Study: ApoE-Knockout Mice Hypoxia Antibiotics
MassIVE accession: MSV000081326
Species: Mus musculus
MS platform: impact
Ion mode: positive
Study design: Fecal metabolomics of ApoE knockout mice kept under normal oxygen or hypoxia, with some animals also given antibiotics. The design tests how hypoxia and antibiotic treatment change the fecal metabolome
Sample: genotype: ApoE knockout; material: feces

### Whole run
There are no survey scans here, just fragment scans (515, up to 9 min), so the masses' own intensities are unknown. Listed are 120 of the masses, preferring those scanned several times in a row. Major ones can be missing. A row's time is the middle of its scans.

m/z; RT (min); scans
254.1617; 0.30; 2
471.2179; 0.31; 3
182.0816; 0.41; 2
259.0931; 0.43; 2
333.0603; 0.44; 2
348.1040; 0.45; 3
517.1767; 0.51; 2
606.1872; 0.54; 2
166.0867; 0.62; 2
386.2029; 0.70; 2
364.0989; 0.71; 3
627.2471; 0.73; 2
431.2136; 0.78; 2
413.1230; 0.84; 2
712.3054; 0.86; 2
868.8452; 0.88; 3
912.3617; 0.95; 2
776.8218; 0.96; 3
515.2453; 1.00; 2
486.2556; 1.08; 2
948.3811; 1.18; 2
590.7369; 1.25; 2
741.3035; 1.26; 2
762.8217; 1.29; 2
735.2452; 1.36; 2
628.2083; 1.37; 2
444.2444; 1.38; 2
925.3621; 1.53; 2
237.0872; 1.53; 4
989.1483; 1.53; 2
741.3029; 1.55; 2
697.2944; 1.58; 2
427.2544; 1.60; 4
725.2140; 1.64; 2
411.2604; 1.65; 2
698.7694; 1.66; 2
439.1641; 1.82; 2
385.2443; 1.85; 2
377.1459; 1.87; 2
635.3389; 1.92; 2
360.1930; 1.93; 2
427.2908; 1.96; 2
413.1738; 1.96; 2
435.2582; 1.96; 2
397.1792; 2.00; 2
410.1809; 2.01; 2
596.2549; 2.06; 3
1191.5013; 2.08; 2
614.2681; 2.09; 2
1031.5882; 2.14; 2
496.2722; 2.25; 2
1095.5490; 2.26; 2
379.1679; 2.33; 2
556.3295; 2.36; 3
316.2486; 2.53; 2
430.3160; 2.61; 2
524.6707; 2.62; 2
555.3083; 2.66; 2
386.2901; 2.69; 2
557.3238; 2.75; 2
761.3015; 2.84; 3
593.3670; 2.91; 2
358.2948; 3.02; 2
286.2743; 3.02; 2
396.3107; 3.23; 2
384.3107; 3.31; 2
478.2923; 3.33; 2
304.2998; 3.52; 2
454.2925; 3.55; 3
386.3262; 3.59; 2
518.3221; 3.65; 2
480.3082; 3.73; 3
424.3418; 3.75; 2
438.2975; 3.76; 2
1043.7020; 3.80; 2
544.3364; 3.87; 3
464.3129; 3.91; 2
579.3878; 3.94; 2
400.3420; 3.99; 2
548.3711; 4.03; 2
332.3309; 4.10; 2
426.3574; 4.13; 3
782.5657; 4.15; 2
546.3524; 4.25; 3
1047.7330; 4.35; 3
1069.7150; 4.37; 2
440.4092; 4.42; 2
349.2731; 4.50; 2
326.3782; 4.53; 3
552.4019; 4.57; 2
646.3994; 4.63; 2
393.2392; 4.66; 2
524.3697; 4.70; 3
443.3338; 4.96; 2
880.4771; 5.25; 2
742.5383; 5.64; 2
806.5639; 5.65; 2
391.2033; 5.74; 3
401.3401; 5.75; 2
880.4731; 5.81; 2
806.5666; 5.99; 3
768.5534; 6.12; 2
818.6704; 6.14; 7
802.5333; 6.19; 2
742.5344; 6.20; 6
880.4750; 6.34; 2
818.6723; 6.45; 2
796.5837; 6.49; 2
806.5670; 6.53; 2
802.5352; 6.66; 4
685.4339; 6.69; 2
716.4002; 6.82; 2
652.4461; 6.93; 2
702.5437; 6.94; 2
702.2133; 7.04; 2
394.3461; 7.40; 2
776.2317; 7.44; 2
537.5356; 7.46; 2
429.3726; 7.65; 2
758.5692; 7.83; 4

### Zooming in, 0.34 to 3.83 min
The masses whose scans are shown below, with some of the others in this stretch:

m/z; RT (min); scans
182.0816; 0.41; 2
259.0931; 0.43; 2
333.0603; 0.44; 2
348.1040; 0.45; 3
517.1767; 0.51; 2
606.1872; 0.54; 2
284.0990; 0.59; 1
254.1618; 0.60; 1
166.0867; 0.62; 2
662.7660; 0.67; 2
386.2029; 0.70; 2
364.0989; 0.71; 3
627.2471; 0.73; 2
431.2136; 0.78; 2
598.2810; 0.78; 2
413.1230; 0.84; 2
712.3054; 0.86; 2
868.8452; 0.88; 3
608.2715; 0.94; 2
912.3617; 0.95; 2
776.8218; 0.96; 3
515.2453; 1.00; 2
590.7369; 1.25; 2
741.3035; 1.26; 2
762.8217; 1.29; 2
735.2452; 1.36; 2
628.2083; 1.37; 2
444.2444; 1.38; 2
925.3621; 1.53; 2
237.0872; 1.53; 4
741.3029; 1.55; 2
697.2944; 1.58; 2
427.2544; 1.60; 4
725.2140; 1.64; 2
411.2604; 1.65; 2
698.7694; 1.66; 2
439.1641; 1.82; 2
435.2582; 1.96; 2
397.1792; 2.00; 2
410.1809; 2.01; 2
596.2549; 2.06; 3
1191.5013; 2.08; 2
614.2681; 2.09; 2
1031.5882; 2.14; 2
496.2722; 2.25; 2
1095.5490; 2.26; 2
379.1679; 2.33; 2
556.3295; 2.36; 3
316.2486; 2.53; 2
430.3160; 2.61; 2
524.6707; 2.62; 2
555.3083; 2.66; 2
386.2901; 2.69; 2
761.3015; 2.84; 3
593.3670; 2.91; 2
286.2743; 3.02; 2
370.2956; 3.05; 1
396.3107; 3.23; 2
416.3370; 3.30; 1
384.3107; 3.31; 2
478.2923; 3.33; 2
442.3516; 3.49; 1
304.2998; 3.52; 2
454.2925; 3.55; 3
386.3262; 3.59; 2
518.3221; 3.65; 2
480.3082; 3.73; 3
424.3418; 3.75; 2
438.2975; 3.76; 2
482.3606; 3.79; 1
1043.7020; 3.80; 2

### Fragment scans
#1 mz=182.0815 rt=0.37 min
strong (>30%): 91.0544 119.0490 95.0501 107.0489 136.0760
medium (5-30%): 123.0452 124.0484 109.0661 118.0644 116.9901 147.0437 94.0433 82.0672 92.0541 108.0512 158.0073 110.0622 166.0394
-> Likely Tyrosine, NC(Cc1ccc(O)cc1)C(=O)O (C9H11NO3, [M+H]+). A better scan would help confirm this. Estimated probability 0.85.
Assigned peaks:
- 91.0544 = C7H7+ benzyl/tropylium
- 95.0501 = C6H7O+
- 107.0489 = C7H7O+ hydroxybenzyl
- 118.0644 = C8H8N+
- 119.0490 = C8H7O+
- 136.0760 = C8H10NO+ tyrosine immonium
- 147.0437 = C9H7O2+
Chance of each structure for C9H11NO3 [M+H]+:
- Tyrosine, NC(Cc1ccc(O)cc1)C(=O)O, p=0.85
- something else, p=0.15

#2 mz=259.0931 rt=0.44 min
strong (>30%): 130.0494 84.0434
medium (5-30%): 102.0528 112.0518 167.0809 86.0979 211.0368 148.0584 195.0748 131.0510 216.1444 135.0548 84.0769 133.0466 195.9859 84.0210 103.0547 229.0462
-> Ion formula C10H15N2O6+; adduct and structure open. A better scan would help confirm this.

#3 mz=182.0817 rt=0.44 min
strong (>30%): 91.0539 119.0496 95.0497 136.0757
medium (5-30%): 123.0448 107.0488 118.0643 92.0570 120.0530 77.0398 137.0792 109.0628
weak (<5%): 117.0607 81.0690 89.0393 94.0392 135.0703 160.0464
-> Formula C9H11NO3, ion [M+H]+. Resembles Tyrosine (NC(Cc1ccc(O)cc1)C(=O)O) but not peak for peak; possibly an isomer.
Assigned peaks:
- 91.0539 = C7H7+
- 95.0497 = C6H7O+
- 107.0488 = C7H7O+
- 119.0496 = C8H7O+
- 123.0448 = C7H7O2+
- 136.0757 = C8H10NO+

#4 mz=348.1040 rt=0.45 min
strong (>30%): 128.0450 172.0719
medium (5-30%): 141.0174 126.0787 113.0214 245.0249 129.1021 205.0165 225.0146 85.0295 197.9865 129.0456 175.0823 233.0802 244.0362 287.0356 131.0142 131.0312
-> Likely Cc1ncc([N+](=O)[O-])n1CCOC1OC(C(=O)O)C(O)C(O)C1O or a close isomer (C12H17N3O9, [M+H]+). Estimated probability 0.72. Class: Organooxygen compounds.
Assigned peaks:
- 113.0214 = C3H3N3O2+•
- 128.0450 = C4H6N3O2+
- 129.1021 = C6H13N2O+
- 141.0174 = C6H5O4+
- 172.0719 = C6H10N3O3+
- 244.0362 = C11H6N3O4+

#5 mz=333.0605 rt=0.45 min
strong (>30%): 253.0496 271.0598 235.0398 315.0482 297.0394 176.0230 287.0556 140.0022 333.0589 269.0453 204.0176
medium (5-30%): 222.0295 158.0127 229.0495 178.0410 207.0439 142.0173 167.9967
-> Losses from the precursor: 2 H2O to 297.0394, CH2O2 to 287.0556, CH2O2 + H2O to 269.0453, C5H7NO3 to 204.0176.

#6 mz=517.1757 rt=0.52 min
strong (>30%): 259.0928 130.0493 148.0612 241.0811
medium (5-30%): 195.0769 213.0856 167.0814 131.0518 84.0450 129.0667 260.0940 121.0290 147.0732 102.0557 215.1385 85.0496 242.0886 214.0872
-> Ion formula C20H29N4O12+; adduct and structure open. Estimated probability 0.92.
Assigned peaks:
- 84.0450 = C4H6NO+
- 102.0557 = C4H8NO2+
- 121.0290 = C7H5O2+
- 129.0667 = C5H9N2O2+
- 130.0493 = C5H8NO3+
- 148.0612 = C5H10NO4+
- 167.0814 = C8H11N2O2+
- 195.0769 = C9H11N2O3+
- 215.1385 = C10H19N2O3+
- 241.0811 = C10H13N2O5+
- 259.0928 = C10H15N2O6+

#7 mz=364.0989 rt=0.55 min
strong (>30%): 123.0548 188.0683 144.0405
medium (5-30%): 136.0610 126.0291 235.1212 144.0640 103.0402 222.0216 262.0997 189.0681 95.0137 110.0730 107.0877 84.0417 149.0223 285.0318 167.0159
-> Ion C12H18N3O10+, likely [M+H]+ of C12H17N3O10; structure open. A better scan would help confirm this. Estimated probability 0.89.
Assigned peaks:
- 95.0137 = C5H3O2+
- 123.0548 = C6H7N2O+
- 126.0291 = C4H4N3O2+
- 136.0610 = C4H10NO4+
- 144.0405 = C4H6N3O3+
Chance of each structure for C12H17N3O10 [M+H]+:
- O=C(O)C1OC(OCCn2c([N+](=O)[O-])cnc2CO)C(O)C(O)C1O, p=0.39
- O=C(O)C1OC(OCc2ncc([N+](=O)[O-])n2CCO)C(O)C(O)C1O (in silico), p=0.06
- something else, p=0.55

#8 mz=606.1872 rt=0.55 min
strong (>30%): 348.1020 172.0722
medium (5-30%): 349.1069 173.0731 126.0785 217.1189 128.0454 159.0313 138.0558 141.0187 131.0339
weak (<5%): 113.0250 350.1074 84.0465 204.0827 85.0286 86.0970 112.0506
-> Low-mass fragments fit 141.0187 C6H5O4+, 138.0558 C7H8NO2+.

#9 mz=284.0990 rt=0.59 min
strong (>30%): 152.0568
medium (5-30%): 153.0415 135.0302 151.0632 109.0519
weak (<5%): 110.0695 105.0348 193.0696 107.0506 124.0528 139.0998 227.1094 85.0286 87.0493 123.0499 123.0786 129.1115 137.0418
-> Ion C10H14N5O5+, likely [M+H]+ of C10H13N5O5; structure open. Estimated probability 0.94.
Assigned peaks:
- 135.0302 = C5H3N4O+
- 151.0632 = C8H9NO2+•
- 152.0568 = C5H6N5O+
- 153.0415 = C5H5N4O2+
Chance of each structure for C10H13N5O5 [M+H]+:
- Guanosine, Nc1nc2c(ncn2C2OC(CO)C(O)C2O)c(=O)[nH]1, p=0.41
- something else, p=0.59

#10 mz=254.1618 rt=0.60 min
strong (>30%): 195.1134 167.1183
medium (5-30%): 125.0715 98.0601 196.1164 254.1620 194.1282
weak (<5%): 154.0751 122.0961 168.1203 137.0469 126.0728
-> [M+H]+ of C11H19N5O2; a weak lead is Verpacamide A, NC(N)=NCCCC1NC(=O)C2CCCN2C1=O or something close to it. Estimated probability 0.68.
Assigned peaks:
- 98.0601 = C5H8NO+
- 125.0715 = C6H9N2O+
- 167.1183 = C9H15N2O+
- 194.1282 = C10H16N3O+
- 195.1134 = C10H15N2O2+
- 254.1620 = C11H20N5O2+ precursor

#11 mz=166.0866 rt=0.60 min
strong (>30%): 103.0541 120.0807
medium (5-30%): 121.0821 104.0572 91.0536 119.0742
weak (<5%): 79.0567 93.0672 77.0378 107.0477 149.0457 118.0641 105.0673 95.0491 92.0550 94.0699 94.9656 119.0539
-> Likely Phenylalanine, NC(Cc1ccccc1)C(=O)O (C9H11NO2, [M+H]+). Estimated probability 0.88. Class: Carboxylic acids and derivatives. A better scan would help confirm this.
Assigned peaks:
- 91.0536 = C7H7+ benzyl/tropylium
- 103.0541 = C8H7+
- 120.0807 = C8H10N+ phenylalanine immonium
Chance of each structure for C9H11NO2 [M+H]+:
- Phenylalanine, NC(Cc1ccccc1)C(=O)O, p=0.88
- something else, p=0.12

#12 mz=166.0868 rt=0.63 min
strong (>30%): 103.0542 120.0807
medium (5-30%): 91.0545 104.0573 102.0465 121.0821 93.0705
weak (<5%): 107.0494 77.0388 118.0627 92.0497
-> [M+H]+ of C9H11NO2: Phenylalanine, NC(Cc1ccccc1)C(=O)O. Estimated probability 0.91.
Assigned peaks:
- 91.0545 = C7H7+ benzyl/tropylium
- 93.0705 = C7H9+
- 103.0542 = C8H7+
- 120.0807 = C8H10N+ phenylalanine immonium
Chance of each structure for C9H11NO2 [M+H]+:
- Phenylalanine, NC(Cc1ccccc1)C(=O)O, p=0.91
- something else, p=0.09

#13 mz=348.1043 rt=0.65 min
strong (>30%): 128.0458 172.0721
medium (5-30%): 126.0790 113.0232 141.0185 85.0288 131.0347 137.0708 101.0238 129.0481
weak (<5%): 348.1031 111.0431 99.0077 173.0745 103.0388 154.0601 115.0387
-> Likely Cc1ncc([N+](=O)[O-])n1CCOC1OC(C(=O)O)C(O)C(O)C1O or a close isomer (C12H17N3O9, [M+H]+). Estimated probability 0.77.
Assigned peaks:
- 85.0288 = C4H5O2+
- 101.0238 = C4H5O3+
- 113.0232 = C5H5O3+
- 128.0458 = C4H6N3O2+
- 131.0347 = C5H7O4+
- 137.0708 = C7H9N2O+
- 141.0185 = C6H5O4+
- 172.0721 = C6H10N3O3+
- 348.1031 = C12H18N3O9+ precursor

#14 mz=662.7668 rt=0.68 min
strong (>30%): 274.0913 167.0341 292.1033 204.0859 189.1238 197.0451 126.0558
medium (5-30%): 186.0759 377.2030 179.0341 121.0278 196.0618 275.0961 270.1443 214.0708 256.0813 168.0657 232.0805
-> Low-mass fragments fit 168.0657 C8H10NO3+, 126.0558 C6H8NO2+.

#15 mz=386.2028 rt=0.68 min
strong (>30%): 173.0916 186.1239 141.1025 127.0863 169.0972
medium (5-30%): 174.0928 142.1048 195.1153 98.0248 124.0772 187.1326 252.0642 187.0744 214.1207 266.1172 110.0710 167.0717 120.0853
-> Ion C16H28N5O6+, likely [M+H]+ of C16H27N5O6; structure open. Estimated probability 0.94.
Assigned peaks:
- 110.0710 = C5H8N3+
- 127.0863 = C6H11N2O+
- 141.1025 = C7H13N2O+
- 169.0972 = C8H13N2O2+
- 173.0916 = C7H13N2O3+
- 186.1239 = C8H16N3O2+
- 187.0744 = C12H11O2+
- 187.1326 = C10H19O3+
Chance of each structure for C16H27N5O6 [M+H]+:
- CC(C)C(NC(=O)C(N)CC(N)=O)C(=O)N1CCCC1C(=O)NCC(=O)O (in silico), p=0.18
- something else, p=0.82

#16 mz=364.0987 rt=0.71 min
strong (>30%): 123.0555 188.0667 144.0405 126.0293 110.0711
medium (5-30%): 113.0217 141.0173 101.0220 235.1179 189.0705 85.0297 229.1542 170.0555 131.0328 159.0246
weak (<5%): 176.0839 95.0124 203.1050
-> Ion C12H18N3O10+, likely [M+H]+ of C12H17N3O10; structure open. Estimated probability 0.96.
Assigned peaks:
- 95.0124 = C5H3O2+
- 110.0711 = C5H8N3+
- 113.0217 = C3H3N3O2+•
- 123.0555 = C6H7N2O+
- 126.0293 = C4H4N3O2+
- 144.0405 = C4H6N3O3+
- 170.0555 = C6H8N3O3+
- 188.0667 = C6H10N3O4+
Chance of each structure for C12H17N3O10 [M+H]+:
- O=C(O)C1OC(OCCn2c([N+](=O)[O-])cnc2CO)C(O)C(O)C1O, p=0.48
- O=C(O)C1OC(OCc2ncc([N+](=O)[O-])n2CCO)C(O)C(O)C1O (in silico), p=0.08
- something else, p=0.44

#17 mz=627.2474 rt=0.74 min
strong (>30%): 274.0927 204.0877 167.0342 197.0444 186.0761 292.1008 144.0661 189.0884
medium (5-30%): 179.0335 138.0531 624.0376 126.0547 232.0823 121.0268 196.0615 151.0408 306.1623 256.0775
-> Low-mass fragments fit 144.0661 C6H10NO3+.

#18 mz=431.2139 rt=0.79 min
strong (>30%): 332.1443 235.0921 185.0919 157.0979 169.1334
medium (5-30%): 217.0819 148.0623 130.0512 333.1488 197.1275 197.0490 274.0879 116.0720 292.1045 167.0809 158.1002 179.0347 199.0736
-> Best ion formula, uncertain: C18H31N4O8+. A better scan would help confirm this. Estimated probability 0.74.
Assigned peaks:
- 148.0623 = C8H8N2O+•
- 157.0979 = C7H13N2O2+
- 167.0809 = C8H11N2O2+
- 169.1334 = C9H17N2O+
- 185.0919 = C8H13N2O3+
- 197.1275 = C10H17N2O2+
- 199.0736 = C11H9N3O+•
- 217.0819 = C8H13N2O5+
- 235.0921 = C8H15N2O6+
- 332.1443 = C13H22N3O7+

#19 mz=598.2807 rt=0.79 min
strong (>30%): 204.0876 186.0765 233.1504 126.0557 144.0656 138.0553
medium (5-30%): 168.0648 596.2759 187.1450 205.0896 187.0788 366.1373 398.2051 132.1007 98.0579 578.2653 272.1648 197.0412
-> Ion C24H44N3O14+, likely [M+H]+ of C24H43N3O14; structure open. Estimated probability 0.96.
Assigned peaks:
- 126.0557 = C6H8NO2+
- 138.0553 = C7H8NO2+
- 144.0656 = C6H10NO3+
- 168.0648 = C8H10NO3+
- 186.0765 = C8H12NO4+
- 187.1450 = C9H19N2O2+
- 197.0412 = C4H9N2O7+
- 204.0876 = C8H14NO5+
- 233.1504 = C10H21N2O4+
- 272.1648 = C17H22NO2+
- 366.1373 = C9H24N3O12+
Chance of each structure for C24H43N3O14 [M+H]+:
- CCC(C)C(NC(=O)C(N)C(C)OC1OC(CO)C(O)C(OC2OC(CO)C(O)C(O)C2O)C1NC(C)=O)C(=O)O (in silico), p=0.08
- CC(=O)NC1C(OC(C)C(N)C(=O)NC(CC(C)C)C(=O)O)OC(CO)C(O)C1OC1OC(CO)C(O)C(O)C1O (in silico), p=0.04
- something else, p=0.88

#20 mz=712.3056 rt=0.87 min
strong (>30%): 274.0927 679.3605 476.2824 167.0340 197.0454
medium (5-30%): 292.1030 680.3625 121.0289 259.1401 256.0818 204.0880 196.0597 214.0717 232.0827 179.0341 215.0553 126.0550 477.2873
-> Low-mass fragments fit 126.0550 C6H8NO2+.

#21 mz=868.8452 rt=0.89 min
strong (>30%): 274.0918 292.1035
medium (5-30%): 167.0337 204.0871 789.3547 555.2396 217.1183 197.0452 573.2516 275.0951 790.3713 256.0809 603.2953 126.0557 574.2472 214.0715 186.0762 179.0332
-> Low-mass fragments fit 126.0557 C6H8NO2+.

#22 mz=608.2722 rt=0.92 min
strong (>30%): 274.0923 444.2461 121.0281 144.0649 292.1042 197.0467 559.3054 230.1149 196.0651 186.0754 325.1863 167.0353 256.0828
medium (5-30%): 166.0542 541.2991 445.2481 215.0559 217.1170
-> Low-mass fragments fit 144.0649 C6H10NO3+.

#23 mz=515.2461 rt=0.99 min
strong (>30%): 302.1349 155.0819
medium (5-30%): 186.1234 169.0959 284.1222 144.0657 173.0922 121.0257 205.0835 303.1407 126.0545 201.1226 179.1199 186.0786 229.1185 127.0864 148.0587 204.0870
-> Ion C21H35N6O9+, likely [M+H]+ of C21H34N6O9; structure open. Estimated probability 0.88. Class: Carboxylic acids and derivatives. A better scan would help confirm this.
Assigned peaks:
- 126.0545 = C6H8NO2+
- 127.0864 = C6H11N2O+
- 144.0657 = C6H10NO3+
- 155.0819 = C7H11N2O2+
- 169.0959 = C6H11N5O+•
- 173.0922 = C7H13N2O3+
- 186.0786 = C11H10N2O+•
- 186.1234 = C8H16N3O2+
- 201.1226 = C9H17N2O3+
- 205.0835 = C8H9N6O+
- 302.1349 = C12H20N3O6+
Chance of each structure for C21H34N6O9 [M+H]+:
- CC(C)C(NC(=O)C(N)CC(N)=O)C(=O)N1CCCC1C(=O)NCC(=O)NC(CCC(=O)O)C(=O)O (in silico), p=0.17
- something else, p=0.83

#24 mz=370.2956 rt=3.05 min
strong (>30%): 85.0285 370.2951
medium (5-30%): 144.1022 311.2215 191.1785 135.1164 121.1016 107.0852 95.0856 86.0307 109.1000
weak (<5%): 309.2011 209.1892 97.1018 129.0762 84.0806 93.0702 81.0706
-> [M+H]+ of CAR 14:1, C21H39NO4 (rule-based lipid annotation).
Assigned peaks:
- 84.0806 = C5H10N+
- 85.0285 = C4H5O2+
- 93.0702 = C7H9+
- 95.0856 = C7H11+
- 97.1018 = C7H13+
- 107.0852 = C8H11+
- 121.1016 = C9H13+
- 135.1164 = C10H15+
- 144.1022 = C7H14NO2+
- 191.1785 = C14H23+
- 209.1892 = C14H25O+
- 311.2215 = C18H31O4+
- 370.2951 = C21H40NO4+ precursor

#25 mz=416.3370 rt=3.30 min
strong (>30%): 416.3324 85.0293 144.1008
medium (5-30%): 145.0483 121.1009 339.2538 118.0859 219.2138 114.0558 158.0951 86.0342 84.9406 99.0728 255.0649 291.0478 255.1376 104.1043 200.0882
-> Lipid: CAR 16:0;O (C23H45NO5, [M+H]+).
Assigned peaks:
- 85.0293 = C4H5O2+
- 114.0558 = C5H8NO2+
- 118.0859 = C5H12NO2+
- 121.1009 = C9H13+
- 339.2538 = C20H35O4+
- 416.3324 = C23H46NO5+ precursor

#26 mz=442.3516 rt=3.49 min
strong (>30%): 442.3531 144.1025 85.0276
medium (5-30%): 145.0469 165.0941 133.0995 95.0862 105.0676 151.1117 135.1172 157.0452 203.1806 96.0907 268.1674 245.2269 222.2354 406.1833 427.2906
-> Fragments are those of a acylcarnitine. Mass fits CAR 18:1;O, C25H47NO5, as [M+H]+.
Assigned peaks:
- 85.0276 = C4H5O2+
- 95.0862 = C7H11+
- 135.1172 = C10H15+
- 144.1025 = C7H14NO2+
- 151.1117 = C10H15O+
- 203.1806 = C15H23+
- 268.1674 = C15H24O4+•
- 442.3531 = C25H48NO5+ precursor

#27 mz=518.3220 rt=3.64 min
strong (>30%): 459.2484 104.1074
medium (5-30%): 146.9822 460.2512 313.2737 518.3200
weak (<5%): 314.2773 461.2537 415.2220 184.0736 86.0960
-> Tentative: LPC 16:0 (C24H50NO7P, [M+Na]+).
Assigned peaks:
- 86.0960 = C5H12N+
- 104.1074 = C5H14NO+
- 146.9822 = C2H5NaO4P+
- 313.2737 = C19H37O3+
- 415.2220 = C19H37NaO6P+
- 459.2484 = C21H41NaO7P+
- 518.3200 = C24H50NNaO7P+ precursor

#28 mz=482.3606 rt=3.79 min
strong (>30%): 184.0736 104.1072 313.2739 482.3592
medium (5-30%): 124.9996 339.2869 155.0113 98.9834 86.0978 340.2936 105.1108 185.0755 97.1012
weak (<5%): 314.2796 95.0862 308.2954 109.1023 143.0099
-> Level 3: C24H52NO6P | [M+H]+ | LPC O-16:0 or isomer.
Assigned peaks:
- 98.9834 = H4O4P+
- 104.1072 = C5H14NO+
- 124.9996 = C2H6O4P+
- 184.0736 = C5H15NO4P+
- 482.3592 = C24H53NO6P+ precursor

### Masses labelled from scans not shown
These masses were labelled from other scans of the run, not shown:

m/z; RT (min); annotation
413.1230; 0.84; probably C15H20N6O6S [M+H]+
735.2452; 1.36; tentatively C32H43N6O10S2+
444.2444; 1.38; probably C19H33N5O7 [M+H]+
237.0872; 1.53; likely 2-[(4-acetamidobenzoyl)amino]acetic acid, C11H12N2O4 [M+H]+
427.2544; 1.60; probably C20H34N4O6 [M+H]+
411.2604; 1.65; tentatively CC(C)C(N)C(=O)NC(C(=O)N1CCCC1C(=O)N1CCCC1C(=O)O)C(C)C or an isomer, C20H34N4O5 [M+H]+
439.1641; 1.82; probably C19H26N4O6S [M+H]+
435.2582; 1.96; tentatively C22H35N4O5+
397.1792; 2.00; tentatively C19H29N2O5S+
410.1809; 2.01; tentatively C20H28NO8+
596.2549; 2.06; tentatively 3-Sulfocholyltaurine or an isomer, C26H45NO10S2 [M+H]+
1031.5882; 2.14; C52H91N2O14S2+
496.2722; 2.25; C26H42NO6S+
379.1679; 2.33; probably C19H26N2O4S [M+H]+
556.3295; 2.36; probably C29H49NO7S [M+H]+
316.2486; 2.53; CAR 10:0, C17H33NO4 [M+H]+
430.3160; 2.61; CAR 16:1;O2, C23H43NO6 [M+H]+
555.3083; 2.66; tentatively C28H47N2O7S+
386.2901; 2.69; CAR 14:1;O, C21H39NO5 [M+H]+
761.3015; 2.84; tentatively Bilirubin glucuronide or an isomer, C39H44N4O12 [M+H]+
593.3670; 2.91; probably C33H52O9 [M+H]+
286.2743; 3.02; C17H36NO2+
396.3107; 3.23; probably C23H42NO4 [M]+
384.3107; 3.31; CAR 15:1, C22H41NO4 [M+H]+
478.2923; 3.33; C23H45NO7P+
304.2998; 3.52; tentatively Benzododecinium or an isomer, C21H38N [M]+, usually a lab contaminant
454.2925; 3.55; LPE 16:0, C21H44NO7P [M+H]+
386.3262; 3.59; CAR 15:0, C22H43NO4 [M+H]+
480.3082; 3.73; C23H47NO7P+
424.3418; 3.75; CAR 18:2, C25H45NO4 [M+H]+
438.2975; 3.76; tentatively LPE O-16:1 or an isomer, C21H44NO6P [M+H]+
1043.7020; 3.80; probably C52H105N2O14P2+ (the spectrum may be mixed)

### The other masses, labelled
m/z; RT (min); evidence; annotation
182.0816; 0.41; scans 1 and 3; likely Tyrosine, C9H11NO3 [M+H]+
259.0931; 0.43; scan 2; probably C10H15N2O6+
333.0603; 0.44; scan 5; not assigned
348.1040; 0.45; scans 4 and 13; likely Cc1ncc([N+](=O)[O-])n1CCOC1OC(C(=O)O)C(O)C(O)C1O or an isomer, C12H17N3O9 [M+H]+
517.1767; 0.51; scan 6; C20H29N4O12+
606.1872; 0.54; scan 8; not assigned
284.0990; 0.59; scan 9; probably C10H13N5O5 [M+H]+
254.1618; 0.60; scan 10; tentatively Verpacamide A or an isomer, C11H19N5O2 [M+H]+
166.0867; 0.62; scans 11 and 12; likely Phenylalanine, C9H11NO2 [M+H]+
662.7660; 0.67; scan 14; not assigned
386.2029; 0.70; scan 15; probably C16H27N5O6 [M+H]+
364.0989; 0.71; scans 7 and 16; probably C12H17N3O10 [M+H]+
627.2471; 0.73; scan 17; not assigned
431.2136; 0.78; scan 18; tentatively C18H31N4O8+
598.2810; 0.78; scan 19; probably C24H43N3O14 [M+H]+
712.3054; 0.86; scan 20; not assigned
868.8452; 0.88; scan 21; not assigned
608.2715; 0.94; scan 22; not assigned
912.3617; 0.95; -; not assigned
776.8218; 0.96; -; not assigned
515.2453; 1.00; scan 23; probably C21H34N6O9 [M+H]+
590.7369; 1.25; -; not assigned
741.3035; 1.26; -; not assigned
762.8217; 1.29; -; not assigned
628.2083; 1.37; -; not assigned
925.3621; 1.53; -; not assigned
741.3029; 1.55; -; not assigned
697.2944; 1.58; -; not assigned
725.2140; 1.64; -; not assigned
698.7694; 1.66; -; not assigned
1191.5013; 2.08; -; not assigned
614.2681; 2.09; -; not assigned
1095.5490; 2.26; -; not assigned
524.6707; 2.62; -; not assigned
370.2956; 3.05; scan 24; CAR 14:1, C21H39NO4 [M+H]+
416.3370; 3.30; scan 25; CAR 16:0;O, C23H45NO5 [M+H]+
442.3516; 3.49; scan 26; CAR 18:1;O, C25H47NO5 [M+H]+
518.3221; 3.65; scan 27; tentatively LPC 16:0 or an isomer, C24H50NO7P [M+Na]+
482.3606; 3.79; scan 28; tentatively LPC O-16:0 or an isomer, C24H52NO6P [M+H]+